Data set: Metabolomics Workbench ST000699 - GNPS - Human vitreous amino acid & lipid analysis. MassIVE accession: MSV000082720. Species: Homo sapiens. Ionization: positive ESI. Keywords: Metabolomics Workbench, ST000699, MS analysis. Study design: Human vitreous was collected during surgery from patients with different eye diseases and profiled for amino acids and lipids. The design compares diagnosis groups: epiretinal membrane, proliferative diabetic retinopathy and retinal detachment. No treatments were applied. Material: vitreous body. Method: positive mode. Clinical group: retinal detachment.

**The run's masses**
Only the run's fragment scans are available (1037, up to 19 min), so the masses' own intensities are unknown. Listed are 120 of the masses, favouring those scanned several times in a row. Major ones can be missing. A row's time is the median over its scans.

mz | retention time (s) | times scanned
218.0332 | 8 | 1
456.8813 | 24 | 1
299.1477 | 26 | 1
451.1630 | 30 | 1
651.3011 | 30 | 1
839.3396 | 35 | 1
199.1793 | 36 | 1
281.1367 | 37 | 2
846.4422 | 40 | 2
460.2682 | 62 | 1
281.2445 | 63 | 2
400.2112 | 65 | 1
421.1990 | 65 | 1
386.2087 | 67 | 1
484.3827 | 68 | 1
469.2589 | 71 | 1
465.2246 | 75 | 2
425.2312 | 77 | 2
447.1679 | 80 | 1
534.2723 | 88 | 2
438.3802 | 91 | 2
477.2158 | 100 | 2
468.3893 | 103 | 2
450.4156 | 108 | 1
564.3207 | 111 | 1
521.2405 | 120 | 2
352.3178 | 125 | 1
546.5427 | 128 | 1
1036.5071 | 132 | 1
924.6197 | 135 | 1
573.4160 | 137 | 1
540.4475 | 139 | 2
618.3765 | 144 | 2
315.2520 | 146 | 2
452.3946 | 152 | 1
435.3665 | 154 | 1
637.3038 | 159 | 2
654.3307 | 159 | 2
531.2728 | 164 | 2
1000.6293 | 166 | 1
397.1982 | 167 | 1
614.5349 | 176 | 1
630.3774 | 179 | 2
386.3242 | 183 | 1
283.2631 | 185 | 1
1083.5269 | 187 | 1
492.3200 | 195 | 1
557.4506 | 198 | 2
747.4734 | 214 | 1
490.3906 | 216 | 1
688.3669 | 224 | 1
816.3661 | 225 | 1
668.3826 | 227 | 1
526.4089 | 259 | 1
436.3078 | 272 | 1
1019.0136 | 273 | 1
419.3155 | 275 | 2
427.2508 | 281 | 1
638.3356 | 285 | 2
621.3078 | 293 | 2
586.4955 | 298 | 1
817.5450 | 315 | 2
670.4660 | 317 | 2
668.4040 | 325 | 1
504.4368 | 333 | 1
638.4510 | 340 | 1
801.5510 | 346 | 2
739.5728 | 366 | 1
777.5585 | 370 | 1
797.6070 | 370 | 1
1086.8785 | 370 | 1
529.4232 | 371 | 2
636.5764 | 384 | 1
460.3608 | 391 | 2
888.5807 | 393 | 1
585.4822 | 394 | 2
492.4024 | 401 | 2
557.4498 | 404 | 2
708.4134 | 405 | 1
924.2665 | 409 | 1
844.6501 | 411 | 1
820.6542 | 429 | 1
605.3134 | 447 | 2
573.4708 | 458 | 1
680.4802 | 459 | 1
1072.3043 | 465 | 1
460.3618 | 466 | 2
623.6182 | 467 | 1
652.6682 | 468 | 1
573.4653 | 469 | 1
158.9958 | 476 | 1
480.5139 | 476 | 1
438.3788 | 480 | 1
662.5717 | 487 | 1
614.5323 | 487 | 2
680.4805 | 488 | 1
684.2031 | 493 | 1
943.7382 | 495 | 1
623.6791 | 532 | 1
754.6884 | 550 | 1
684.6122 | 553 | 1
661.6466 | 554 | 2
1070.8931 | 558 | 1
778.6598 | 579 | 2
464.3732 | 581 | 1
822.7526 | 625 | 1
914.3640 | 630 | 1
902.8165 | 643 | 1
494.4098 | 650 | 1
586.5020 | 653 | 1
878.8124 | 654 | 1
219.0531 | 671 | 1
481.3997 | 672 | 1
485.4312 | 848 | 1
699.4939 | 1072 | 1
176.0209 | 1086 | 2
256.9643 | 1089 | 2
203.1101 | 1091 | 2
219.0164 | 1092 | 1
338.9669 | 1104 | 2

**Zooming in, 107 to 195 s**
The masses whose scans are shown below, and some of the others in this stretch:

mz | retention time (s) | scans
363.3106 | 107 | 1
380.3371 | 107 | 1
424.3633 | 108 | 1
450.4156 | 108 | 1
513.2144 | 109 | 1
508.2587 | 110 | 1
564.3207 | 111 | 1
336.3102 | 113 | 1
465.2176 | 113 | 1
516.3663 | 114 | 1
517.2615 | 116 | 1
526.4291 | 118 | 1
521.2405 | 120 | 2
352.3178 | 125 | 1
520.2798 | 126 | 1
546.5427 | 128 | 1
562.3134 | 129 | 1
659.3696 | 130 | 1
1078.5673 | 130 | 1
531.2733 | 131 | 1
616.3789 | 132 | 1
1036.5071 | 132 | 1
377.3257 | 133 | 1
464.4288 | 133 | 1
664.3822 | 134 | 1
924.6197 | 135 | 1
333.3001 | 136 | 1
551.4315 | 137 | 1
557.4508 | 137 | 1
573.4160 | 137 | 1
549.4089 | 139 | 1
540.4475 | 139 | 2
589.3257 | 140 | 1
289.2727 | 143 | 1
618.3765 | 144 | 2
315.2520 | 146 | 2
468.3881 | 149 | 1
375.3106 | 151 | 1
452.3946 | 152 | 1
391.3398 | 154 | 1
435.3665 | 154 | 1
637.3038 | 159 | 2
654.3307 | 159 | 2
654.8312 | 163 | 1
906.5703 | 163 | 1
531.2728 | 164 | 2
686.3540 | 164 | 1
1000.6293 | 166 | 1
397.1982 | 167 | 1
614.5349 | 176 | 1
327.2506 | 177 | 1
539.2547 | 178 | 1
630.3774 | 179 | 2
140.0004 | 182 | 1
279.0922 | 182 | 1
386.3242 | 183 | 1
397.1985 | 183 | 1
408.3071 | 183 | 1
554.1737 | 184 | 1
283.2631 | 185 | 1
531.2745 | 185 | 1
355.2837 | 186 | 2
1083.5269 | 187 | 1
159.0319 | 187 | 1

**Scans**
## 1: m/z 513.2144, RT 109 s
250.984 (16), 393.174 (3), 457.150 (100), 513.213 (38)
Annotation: Neutral losses: C4H8 to 457.150. Tentative formulas, best first: C25H37O9S+ 0.15.

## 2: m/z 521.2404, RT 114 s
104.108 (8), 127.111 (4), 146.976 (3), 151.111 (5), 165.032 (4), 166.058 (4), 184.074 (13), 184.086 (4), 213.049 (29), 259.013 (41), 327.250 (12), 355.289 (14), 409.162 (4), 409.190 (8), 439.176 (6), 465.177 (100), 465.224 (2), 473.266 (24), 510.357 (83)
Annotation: Neutral losses: C4H8 to 465.177. By mass alone: 104.108 C5H14NO+.

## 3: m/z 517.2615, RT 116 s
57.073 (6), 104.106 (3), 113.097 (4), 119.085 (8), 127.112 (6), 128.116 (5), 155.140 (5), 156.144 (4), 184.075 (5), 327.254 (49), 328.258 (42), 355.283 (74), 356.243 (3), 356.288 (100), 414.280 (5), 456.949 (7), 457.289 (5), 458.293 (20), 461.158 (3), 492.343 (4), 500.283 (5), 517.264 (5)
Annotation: Best ion formula, uncertain: C21H37N6O9+. This spectrum alone may not be enough to confirm it. Estimated probability 0.55.
Peak formulas, by exact mass:
113.097 C7H13O+
119.085 C9H11+
127.112 C8H15O+
184.075 C12H10NO+
328.258 C17H34N3O3+
355.283 C17H35N6O2+
517.264 C21H37N6O9+ (precursor)

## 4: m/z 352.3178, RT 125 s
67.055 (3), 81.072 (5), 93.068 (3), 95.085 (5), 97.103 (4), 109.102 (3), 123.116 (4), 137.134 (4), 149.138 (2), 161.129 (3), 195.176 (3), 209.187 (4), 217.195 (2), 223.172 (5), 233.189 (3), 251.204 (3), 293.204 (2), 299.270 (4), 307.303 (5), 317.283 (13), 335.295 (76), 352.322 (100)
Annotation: Best ion formula, uncertain: C22H42NO2+. This scan alone may not settle the call. Estimated probability 0.88.
Peak formulas, by exact mass:
67.055 C5H7+
95.085 C7H11+
123.116 C9H15+
317.283 C22H37O+
335.295 C22H39O2+
352.322 C22H42NO2+ (precursor)

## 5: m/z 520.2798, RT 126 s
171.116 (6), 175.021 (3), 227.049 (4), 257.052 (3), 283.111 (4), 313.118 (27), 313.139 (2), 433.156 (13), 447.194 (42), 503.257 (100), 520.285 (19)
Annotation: Neutral losses: NH3 to 503.257. Tentative formulas, best first: C30H38N3O5+ 0.50; C27H42N3O5S+ 0.08. Under C30H38N3O5+: fragments: 503.257 C30H35N2O5+, 447.194 C26H27N2O5+, 313.118 C17H17N2O4+, 283.111 C21H15O+, 171.116 C13H15+.

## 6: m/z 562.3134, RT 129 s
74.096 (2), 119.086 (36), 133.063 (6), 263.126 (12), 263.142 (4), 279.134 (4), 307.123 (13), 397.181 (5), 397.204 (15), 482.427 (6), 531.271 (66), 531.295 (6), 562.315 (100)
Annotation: Neutral losses: CH5N to 531.271. By mass alone: 119.086 C9H11+.

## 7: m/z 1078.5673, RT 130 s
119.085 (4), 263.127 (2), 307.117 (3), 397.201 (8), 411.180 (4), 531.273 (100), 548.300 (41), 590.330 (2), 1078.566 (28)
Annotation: Best ion formula, uncertain: C66H80NO12+. This ion alone may not settle the call. Some main peaks are unassigned, so the spectrum may be mixed.

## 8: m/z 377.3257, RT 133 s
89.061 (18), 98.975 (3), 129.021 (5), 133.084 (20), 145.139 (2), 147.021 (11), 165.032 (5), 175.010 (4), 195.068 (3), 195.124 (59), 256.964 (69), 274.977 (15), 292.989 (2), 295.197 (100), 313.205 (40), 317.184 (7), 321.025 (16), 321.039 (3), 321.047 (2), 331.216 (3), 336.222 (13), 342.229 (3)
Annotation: Ion C21H45O5+, likely [M+H]+ of C21H44O5; structure open.

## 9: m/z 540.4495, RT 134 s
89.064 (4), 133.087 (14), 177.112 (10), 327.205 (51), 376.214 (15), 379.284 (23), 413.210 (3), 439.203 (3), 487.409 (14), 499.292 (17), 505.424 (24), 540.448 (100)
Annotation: Best ion formula, uncertain: C28H62NO8+. This scan alone may not settle the call.

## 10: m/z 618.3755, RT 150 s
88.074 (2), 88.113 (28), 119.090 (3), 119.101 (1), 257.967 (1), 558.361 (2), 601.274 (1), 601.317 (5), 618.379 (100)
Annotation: By mass alone: 88.113 C5H14N+, 88.074 C4H10NO+.

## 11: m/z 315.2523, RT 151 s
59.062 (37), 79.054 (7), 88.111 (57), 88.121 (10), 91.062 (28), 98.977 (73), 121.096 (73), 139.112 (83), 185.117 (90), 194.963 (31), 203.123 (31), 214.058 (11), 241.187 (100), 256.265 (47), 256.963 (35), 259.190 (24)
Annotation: Ion C18H35O4+, likely [M+H]+ of C18H34O4; structure open.

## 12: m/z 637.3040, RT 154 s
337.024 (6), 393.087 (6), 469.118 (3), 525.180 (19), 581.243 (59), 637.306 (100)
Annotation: Best ion formula, uncertain: C33H51O8P2+. This ion alone may not settle the call. Estimated probability 0.76.
Peak formulas, by exact mass:
393.087 C15H23O8P2+
469.118 C21H27O8P2+
525.180 C25H35O8P2+
581.243 C29H43O8P2+
637.306 C33H51O8P2+ (precursor)

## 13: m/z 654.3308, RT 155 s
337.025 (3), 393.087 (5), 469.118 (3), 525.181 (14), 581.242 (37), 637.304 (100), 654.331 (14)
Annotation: [M+NH4]+ of C33H50O8P2; best candidate, uncertain: CC(C)(C)c1ccc(OP2(=O)OCC3(CO2)COP(=O)(Oc2ccc(C(C)(C)C)cc2C(C)(C)C)OC3)c(C(C)(C)C)c1. Estimated probability 0.63.
Peak formulas, by exact mass:
393.087 C15H23O8P2+
525.181 C25H35O8P2+
581.242 C29H43O8P2+
637.304 C33H51O8P2+
654.331 C33H54NO8P2+ (precursor)
Possible structures for C33H50O8P2 [M+NH4]+ (probability):
CC(C)(C)c1ccc(OP2(=O)OCC3(CO2)COP(=O)(Oc2ccc(C(C)(C)C)cc2C(C)(C)C)OC3)c(C(C)(C)C)c1 63%
none of these 37%

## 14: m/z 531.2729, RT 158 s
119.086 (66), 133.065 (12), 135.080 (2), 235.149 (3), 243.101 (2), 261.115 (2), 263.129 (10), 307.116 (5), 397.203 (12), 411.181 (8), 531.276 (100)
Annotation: Best ion formula, uncertain: C33H39O6+. This ion alone may not settle the call. Estimated probability 0.88.
Peak formulas, by exact mass:
119.086 C9H11+
133.065 C9H9O+
235.149 C18H19+
263.129 C15H19O4+
307.116 C16H19O6+
397.203 C24H29O5+
411.181 C24H27O6+
531.276 C33H39O6+ (precursor)

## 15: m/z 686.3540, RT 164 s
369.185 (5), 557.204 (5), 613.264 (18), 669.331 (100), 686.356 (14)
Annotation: Neutral losses: NH3 to 669.331. Tentative formulas, best first: C37H52NO11+ 0.22; C43H48N3O5+ 0.12.

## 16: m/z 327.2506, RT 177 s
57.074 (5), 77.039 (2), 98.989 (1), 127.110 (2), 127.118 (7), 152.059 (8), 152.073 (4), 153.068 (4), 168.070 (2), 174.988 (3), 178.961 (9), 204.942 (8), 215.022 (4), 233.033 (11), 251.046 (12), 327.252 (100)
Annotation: Best ion formula, uncertain: C19H35O4+. This scan alone may not settle the call.

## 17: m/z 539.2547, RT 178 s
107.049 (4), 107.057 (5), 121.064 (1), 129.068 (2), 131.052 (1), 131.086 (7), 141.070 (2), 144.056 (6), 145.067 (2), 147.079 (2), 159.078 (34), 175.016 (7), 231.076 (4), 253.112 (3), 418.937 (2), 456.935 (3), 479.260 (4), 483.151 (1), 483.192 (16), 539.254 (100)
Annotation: Neutral losses: C4H8 to 483.192. By mass alone: 141.070 C11H9+, 131.086 C10H11+.

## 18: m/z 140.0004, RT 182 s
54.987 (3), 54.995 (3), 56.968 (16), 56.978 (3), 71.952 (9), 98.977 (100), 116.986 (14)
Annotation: Reads as inorganic or metal-containing ion. Estimated probability 0.80.

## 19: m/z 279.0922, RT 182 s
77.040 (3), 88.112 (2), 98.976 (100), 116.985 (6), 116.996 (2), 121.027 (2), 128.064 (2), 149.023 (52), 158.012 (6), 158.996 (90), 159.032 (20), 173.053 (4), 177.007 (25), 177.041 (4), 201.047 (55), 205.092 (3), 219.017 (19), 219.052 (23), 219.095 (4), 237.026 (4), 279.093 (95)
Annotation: Reads as metal adduct ion. Estimated probability 0.56.

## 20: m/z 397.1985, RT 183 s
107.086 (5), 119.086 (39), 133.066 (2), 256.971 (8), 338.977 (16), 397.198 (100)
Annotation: By mass alone: 119.086 C9H11+, 107.086 C8H11+.

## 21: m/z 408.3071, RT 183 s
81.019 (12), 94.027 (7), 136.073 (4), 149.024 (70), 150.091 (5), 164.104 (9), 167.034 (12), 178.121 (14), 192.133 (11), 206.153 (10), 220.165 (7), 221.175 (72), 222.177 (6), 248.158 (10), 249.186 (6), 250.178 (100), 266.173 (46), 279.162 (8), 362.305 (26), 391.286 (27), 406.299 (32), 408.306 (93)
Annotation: Best ion formula, uncertain: C24H42NO4+. This scan alone may not settle the call. Estimated probability 0.88.
Peak formulas, by exact mass:
149.024 C8H5O3+
150.091 C9H12NO+
167.034 C8H7O4+
178.121 C11H16NO+
206.153 C13H20NO+
221.175 C11H25O4+
249.186 C16H25O2+
250.178 C15H24NO2+
266.173 C15H24NO3+
362.305 C23H40NO2+
391.286 C24H39O4+
408.306 C24H42NO4+ (precursor)

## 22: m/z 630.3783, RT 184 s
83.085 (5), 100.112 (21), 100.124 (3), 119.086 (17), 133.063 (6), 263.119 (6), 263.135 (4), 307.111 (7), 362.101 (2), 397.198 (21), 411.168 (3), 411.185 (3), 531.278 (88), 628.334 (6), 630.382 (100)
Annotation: By mass alone: 119.086 C9H11+, 100.112 C6H14N+, 83.085 C6H11+.

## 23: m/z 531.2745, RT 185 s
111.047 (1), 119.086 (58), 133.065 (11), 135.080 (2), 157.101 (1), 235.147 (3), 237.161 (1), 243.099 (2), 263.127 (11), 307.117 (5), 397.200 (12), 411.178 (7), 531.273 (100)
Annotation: Best ion formula, uncertain: C33H39O6+. This ion alone may not settle the call. Estimated probability 0.76.
Peak formulas, by exact mass:
119.086 C9H11+
133.065 C9H9O+
235.147 C18H19+
263.127 C15H19O4+
307.117 C16H19O6+
397.200 C24H29O5+
411.178 C24H27O6+
531.273 C33H39O6+ (precursor)

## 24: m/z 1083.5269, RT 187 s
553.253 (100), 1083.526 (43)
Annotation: Best ion formula, uncertain: C66H76NaO12+. This ion alone may not settle the call. Some main peaks are unassigned, so the spectrum may be mixed.

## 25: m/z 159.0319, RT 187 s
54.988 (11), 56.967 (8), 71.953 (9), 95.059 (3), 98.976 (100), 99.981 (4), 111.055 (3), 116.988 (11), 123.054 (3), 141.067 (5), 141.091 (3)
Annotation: Reads as inorganic or metal-containing ion. Estimated probability 0.80.

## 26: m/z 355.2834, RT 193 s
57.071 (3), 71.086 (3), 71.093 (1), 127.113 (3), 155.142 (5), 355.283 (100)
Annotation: Best ion formula, uncertain: C21H39O4+.
Peak formulas, by exact mass:
71.086 C5H11+
127.113 C8H15O+
155.142 C10H19O+
355.283 C21H39O4+ (precursor)

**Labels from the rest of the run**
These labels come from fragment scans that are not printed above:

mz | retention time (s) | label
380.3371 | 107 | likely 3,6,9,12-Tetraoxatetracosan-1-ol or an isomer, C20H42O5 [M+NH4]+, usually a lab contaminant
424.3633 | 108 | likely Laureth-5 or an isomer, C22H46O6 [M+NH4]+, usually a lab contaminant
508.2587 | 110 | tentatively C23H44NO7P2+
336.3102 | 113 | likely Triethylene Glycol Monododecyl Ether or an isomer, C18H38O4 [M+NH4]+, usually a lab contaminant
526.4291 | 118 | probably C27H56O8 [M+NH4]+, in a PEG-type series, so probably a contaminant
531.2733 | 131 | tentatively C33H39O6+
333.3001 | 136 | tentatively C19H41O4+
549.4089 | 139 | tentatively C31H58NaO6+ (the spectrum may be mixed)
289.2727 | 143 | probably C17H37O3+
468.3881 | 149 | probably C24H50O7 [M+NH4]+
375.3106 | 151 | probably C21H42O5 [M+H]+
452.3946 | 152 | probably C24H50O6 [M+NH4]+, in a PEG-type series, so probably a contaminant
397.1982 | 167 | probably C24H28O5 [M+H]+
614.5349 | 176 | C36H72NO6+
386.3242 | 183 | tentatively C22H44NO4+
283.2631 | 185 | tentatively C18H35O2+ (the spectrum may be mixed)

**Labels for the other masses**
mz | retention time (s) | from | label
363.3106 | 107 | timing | probably [M+H]+ of the molecule that gives 380.3371 (likely 3,6,9,12-Tetraoxatetracosan-1-ol or an isomer), usually a lab contaminant
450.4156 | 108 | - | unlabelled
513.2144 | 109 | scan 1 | unlabelled
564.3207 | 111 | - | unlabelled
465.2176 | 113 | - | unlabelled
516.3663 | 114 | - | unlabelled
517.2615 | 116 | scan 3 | tentatively C21H37N6O9+
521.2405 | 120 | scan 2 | unlabelled
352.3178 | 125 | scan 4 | tentatively C22H42NO2+
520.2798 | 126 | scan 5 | unlabelled
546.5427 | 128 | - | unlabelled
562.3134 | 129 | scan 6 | unlabelled
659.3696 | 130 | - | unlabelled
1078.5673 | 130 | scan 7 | tentatively C66H80NO12+ (the spectrum may be mixed)
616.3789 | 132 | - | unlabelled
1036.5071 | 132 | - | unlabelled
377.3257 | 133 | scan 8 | probably C21H44O5 [M+H]+
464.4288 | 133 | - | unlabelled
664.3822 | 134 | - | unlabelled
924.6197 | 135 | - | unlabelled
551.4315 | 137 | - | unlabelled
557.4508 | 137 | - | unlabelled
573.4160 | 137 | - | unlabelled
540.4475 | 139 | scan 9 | tentatively C28H62NO8+, in a PEG-type series, so probably a contaminant
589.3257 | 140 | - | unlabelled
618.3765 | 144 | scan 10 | unlabelled
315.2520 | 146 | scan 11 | probably C18H34O4 [M+H]+
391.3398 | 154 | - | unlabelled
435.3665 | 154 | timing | probably [M+H]+ of the molecule that gives 452.3946 (C24H50O6), in a PEG-type series, so probably a contaminant
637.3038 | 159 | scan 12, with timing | probably [M+H]+ of the molecule that gives 654.3307 (C33H50O8P2), usually a lab contaminant
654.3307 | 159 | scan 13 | tentatively CC(C)(C)c1ccc(OP2(=O)OCC3(CO2)COP(=O)(Oc2ccc(C(C)(C)C)cc2C(C)(C)C)OC3)c(C(C)(C)C)c1, C33H50O8P2 [M+NH4]+, usually a lab contaminant
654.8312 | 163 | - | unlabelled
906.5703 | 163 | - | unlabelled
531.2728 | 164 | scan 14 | tentatively C33H39O6+
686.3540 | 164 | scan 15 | unlabelled
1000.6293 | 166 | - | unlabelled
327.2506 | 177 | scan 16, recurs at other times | tentatively C19H35O4+ (perhaps background, or a peak's tail)
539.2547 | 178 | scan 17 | unlabelled
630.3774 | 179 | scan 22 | unlabelled
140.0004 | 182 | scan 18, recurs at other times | probably an inorganic or metal-containing ion (perhaps background, or a peak's tail)
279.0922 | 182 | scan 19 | probably a metal adduct ion
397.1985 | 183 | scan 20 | unlabelled
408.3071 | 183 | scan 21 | tentatively C24H42NO4+
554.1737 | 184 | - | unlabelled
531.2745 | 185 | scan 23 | tentatively C33H39O6+
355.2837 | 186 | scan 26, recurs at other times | tentatively C21H39O4+ (perhaps background, or a peak's tail)
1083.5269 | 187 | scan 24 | tentatively C66H76NaO12+ (the spectrum may be mixed)
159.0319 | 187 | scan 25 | probably an inorganic or metal-containing ion

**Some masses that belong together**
- At 107 s, 2 masses probably come from one molecule, likely 3,6,9,12-Tetraoxatetracosan-1-ol or an isomer (C20H42O5), usually a lab contaminant: 380.3371 [M+NH4]+ and 363.3106 [M+H]+.
- At 152 s, 2 masses probably come from one molecule, C24H50O6, in a PEG-type series, so probably a contaminant: 452.3946 [M+NH4]+ and 435.3665 [M+H]+.
- At 159 s, 2 masses probably come from one molecule, tentatively CC(C)(C)c1ccc(OP2(=O)OCC3(CO2)COP(=O)(Oc2ccc(C(C)(C)C)cc2C(C)(C)C)OC3)c(C(C)(C)C)c1 (C33H50O8P2), usually a lab contaminant: 654.3307 [M+NH4]+ and 637.3038 [M+H]+.